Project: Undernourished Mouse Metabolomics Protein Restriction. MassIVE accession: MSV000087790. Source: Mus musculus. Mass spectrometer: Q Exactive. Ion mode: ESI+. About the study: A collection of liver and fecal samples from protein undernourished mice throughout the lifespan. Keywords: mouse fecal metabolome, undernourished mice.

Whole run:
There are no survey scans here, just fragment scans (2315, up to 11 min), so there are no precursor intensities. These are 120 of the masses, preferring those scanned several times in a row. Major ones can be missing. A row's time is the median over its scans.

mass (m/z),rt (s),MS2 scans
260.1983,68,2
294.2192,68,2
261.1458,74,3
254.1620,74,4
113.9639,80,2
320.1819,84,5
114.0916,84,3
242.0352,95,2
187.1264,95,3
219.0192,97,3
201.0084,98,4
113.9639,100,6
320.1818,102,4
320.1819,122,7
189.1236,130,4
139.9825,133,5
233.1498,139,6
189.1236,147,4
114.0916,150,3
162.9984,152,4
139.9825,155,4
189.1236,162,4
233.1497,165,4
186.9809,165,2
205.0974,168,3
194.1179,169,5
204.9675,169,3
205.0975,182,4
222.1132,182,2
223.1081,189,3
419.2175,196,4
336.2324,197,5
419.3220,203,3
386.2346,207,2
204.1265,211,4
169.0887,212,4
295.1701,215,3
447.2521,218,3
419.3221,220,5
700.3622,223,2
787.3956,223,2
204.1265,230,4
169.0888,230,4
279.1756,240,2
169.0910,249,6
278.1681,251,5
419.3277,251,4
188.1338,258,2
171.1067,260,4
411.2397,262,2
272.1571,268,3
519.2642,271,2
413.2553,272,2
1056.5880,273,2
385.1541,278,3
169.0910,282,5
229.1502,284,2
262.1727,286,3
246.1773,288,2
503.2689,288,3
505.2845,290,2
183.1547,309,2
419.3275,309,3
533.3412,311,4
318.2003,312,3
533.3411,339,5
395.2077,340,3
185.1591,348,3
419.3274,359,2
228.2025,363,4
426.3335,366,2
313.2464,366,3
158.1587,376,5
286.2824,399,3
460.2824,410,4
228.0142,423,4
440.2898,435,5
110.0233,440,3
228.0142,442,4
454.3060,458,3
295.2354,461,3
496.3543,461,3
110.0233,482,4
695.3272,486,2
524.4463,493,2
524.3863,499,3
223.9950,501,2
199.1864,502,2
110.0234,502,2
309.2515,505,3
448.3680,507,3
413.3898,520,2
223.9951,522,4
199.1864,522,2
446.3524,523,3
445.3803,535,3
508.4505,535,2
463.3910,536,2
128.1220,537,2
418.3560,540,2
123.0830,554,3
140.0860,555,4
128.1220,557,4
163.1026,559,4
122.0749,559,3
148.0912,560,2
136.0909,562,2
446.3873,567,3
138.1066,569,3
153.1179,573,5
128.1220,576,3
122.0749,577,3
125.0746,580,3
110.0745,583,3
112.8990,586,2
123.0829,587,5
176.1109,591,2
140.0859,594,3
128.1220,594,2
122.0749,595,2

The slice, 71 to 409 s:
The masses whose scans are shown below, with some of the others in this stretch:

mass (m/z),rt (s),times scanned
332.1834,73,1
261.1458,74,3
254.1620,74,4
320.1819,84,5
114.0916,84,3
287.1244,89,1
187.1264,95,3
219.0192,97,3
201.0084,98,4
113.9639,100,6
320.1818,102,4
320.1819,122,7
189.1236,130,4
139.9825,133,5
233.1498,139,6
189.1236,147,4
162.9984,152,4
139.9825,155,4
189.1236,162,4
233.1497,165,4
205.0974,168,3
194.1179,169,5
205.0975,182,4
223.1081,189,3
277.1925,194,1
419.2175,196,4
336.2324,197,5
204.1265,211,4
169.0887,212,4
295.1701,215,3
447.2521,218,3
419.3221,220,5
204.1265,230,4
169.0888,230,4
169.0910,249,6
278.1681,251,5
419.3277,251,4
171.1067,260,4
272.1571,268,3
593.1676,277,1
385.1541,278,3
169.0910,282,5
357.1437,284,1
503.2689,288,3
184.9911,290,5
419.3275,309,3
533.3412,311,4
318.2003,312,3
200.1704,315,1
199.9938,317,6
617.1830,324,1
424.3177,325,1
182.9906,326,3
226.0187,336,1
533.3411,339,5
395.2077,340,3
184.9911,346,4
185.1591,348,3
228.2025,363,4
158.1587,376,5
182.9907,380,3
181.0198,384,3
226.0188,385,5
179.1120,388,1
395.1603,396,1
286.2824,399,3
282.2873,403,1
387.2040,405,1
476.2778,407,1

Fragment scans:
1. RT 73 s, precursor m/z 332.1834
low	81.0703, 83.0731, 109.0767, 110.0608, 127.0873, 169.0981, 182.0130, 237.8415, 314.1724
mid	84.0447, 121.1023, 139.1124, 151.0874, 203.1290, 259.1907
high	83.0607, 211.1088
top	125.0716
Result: Ion C14H26N3O6+, likely [M+H]+ of C14H25N3O6; structure open.
Peak assignments: 81.0703: C6H9+; 83.0607: C4H7N2+; 84.0447: C4H6NO+; 109.0767: C6H9N2+; 110.0608: C6H8NO+; 121.1023: C9H13+; 125.0716: C6H9N2O+; 127.0873: C6H11N2O+; 139.1124: C9H15O+; 151.0874: C8H11N2O+; 169.0981: C8H13N2O2+; 203.1290: C10H19O4+; 211.1088: C10H15N2O3+; 314.1724: C14H24N3O5+ (H2O lost)

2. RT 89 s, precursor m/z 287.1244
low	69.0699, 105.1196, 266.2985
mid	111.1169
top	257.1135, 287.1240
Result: Best ion formula, uncertain: C12H19N2O6+. Another ion of the same compound would help confirm this.
Peak assignments: 69.0699: C5H9+; 111.1169: C8H15+; 257.1135: C11H17N2O5+ (CH2O lost); 287.1240: C12H19N2O6+ (precursor)

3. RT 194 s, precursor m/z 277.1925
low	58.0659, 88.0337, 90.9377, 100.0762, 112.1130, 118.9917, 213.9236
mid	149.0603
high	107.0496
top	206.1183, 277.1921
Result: Ion C16H25N2O2+, likely [M+H]+ of C16H24N2O2; structure open.
Peak assignments: 107.0496: C7H7O+; 149.0603: C9H9O2+; 206.1183: C12H16NO2+ (C4H9N lost); 277.1921: C16H25N2O2+ (precursor)
Candidates for C16H24N2O2 [M+H]+, with the chance of each: O=C(CCc1ccc(O)cc1)NCCCN1CCCC1 (in silico) (0.21); none of these (0.79)

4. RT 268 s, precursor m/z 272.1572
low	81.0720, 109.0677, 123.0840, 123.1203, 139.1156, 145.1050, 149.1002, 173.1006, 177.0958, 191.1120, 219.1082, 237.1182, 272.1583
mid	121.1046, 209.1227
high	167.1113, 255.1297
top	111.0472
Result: Formula candidates: C16H19FN3+, score 0.33. Neutral losses: NH3 to 255.1297.

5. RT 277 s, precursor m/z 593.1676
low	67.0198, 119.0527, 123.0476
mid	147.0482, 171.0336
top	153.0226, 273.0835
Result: No confident match or formula.

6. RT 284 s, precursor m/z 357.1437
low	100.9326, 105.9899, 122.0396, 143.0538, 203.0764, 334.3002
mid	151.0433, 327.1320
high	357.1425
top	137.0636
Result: Best ion formula, uncertain: C17H22N2NaO5+. Another ion of the same compound would help confirm this. Much of the strong signal is not assigned to this ion.

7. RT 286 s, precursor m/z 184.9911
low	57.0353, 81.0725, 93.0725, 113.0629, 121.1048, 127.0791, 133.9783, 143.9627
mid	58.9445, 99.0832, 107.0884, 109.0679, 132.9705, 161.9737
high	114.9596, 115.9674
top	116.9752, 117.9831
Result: Likely inorganic or metal-containing ion.

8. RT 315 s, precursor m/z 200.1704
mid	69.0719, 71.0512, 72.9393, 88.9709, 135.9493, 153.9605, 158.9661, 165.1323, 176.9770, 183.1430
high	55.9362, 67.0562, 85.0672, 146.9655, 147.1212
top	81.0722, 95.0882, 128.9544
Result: Neutral losses: NH3 to 183.1430, H2O + NH3 to 165.1323.

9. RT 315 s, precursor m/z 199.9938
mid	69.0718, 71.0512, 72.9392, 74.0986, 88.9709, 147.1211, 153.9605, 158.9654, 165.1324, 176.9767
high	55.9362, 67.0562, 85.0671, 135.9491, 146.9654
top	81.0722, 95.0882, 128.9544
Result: Likely inorganic or metal-containing ion. A better scan would help confirm this.

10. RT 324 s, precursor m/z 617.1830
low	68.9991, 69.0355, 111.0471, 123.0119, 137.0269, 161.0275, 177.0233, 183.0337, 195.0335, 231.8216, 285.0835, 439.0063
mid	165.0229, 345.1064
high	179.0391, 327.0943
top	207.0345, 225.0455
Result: Likely siloxane background ion.

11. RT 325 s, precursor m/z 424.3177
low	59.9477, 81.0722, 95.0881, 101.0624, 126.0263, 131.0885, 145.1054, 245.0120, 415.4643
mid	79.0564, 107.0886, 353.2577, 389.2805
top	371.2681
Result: Best ion formula, uncertain: C23H42N3O4+.
Peak assignments: 353.2577: C23H33N2O+; 371.2681: C23H35N2O2+ (2 H2O + NH3 lost); 389.2805: C23H37N2O3+ (H2O + NH3 lost)

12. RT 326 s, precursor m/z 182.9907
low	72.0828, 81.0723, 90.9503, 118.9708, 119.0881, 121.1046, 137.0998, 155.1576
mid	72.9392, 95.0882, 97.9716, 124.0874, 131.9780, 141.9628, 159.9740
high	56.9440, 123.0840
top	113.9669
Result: Likely inorganic or metal-containing ion.

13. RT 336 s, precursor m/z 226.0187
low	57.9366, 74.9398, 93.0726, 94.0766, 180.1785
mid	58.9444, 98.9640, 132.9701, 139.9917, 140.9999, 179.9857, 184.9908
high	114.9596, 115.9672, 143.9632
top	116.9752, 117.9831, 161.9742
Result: Likely inorganic or metal-containing ion.

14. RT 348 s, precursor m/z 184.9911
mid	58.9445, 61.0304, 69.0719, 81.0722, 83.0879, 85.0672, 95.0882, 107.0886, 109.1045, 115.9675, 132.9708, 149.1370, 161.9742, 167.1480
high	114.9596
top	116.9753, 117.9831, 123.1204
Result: Likely inorganic or metal-containing ion. A better scan would help confirm this.

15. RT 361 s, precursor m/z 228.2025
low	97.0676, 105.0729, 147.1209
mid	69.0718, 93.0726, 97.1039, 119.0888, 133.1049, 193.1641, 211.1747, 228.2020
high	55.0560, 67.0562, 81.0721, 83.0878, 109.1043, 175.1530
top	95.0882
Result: Neutral losses: NH3 to 211.1747, H2O + NH3 to 193.1641.

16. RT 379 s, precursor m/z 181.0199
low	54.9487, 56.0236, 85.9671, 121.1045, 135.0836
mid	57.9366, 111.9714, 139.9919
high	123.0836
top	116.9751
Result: Likely inorganic or metal-containing ion.

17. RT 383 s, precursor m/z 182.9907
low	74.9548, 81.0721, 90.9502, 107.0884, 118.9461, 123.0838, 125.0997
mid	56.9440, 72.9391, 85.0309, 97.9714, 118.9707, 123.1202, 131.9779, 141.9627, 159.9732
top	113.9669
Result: Likely inorganic or metal-containing ion.

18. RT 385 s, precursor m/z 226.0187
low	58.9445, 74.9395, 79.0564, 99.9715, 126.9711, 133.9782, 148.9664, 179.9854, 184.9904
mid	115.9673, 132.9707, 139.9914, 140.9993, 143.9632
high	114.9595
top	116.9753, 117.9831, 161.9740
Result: Likely inorganic or metal-containing ion.

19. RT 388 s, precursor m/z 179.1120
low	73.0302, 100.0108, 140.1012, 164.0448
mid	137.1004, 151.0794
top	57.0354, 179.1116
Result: Neutral losses: C2H2O to 137.1004.

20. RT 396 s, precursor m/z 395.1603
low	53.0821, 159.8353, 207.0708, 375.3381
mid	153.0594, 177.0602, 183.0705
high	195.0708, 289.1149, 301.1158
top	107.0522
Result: Formula candidates: C14H27N4O7S+, score 0.11.

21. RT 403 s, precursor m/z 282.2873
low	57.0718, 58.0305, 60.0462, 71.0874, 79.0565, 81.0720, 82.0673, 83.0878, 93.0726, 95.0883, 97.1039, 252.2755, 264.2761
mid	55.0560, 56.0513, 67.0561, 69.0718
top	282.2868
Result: Neutral losses: H2O to 264.2761, CH2O to 252.2755.

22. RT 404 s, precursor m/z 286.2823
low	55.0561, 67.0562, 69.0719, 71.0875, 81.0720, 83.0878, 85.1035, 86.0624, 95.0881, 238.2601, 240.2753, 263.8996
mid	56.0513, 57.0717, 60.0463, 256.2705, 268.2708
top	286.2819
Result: Best ion formula, uncertain: C18H37O2+. What was isolated is the M+1 isotope of that ion.

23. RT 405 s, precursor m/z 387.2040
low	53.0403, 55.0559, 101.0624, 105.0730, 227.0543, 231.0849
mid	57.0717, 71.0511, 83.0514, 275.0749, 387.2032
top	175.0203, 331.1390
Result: Best ion formula, uncertain: C19H32NO5S+. What was isolated is the M+1 isotope of that ion.

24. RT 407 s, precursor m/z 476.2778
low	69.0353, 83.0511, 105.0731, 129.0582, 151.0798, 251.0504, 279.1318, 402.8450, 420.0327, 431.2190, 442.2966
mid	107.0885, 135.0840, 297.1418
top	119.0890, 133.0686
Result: The ion is C23H43NO7P+. A better scan would help confirm this. Much of the strong signal is not assigned to this ion.

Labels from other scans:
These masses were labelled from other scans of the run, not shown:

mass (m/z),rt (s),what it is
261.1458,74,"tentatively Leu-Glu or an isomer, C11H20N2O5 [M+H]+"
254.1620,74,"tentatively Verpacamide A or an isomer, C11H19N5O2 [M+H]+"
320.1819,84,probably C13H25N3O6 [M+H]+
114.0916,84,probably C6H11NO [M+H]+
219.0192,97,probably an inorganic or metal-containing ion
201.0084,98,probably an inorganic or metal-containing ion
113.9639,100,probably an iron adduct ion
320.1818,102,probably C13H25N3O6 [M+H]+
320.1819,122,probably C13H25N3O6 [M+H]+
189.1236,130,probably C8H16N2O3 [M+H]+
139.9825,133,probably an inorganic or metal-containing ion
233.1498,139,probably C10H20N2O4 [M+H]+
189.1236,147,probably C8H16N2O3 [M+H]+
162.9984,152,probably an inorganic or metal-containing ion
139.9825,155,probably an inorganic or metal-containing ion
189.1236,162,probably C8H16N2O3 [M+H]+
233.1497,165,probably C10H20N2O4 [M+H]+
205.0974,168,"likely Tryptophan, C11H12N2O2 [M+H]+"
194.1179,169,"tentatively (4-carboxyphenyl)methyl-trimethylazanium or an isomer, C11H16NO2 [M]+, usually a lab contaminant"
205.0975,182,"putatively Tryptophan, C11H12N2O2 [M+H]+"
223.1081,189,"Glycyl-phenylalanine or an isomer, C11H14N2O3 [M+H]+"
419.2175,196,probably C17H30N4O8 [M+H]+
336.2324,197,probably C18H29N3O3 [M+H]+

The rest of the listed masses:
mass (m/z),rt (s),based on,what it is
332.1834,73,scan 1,probably C14H25N3O6 [M+H]+
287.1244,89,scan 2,tentatively C12H19N2O6+
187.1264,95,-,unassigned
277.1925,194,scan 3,probably C16H24N2O2 [M+H]+
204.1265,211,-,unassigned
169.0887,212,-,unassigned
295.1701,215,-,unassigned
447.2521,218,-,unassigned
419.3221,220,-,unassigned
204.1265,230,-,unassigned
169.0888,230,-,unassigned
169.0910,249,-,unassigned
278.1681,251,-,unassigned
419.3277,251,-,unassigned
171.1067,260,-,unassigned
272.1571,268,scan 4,unassigned
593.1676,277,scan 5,unassigned
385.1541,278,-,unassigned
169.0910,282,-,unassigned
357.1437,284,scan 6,tentatively C17H22N2NaO5+ (the spectrum may be mixed)
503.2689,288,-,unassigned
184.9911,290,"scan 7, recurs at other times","probably an inorganic or metal-containing ion (perhaps background, or a peak's tail)"
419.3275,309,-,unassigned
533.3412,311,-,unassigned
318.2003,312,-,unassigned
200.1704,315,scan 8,unassigned
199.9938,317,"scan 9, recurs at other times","probably an inorganic or metal-containing ion (perhaps background, or a peak's tail)"
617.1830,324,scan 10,probably a siloxane background ion
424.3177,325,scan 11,tentatively C23H42N3O4+
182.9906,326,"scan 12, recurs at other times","probably an inorganic or metal-containing ion (perhaps background, or a peak's tail)"
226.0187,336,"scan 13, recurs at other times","probably an inorganic or metal-containing ion (perhaps background, or a peak's tail)"
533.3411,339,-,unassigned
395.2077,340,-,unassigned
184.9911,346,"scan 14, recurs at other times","probably an inorganic or metal-containing ion (perhaps background, or a peak's tail)"
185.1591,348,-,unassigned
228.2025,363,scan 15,unassigned
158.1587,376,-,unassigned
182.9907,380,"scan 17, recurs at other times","probably an inorganic or metal-containing ion (perhaps background, or a peak's tail)"
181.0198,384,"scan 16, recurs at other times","probably an inorganic or metal-containing ion (perhaps background, or a peak's tail)"
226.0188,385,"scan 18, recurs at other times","probably an inorganic or metal-containing ion (perhaps background, or a peak's tail)"
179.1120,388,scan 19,unassigned
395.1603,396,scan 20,unassigned
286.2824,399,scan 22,perhaps an isotope peak of C18H37O2+
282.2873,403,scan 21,unassigned
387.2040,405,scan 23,perhaps an isotope peak of C19H32NO5S+
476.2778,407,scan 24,probably C23H43NO7P+ (the spectrum may be mixed)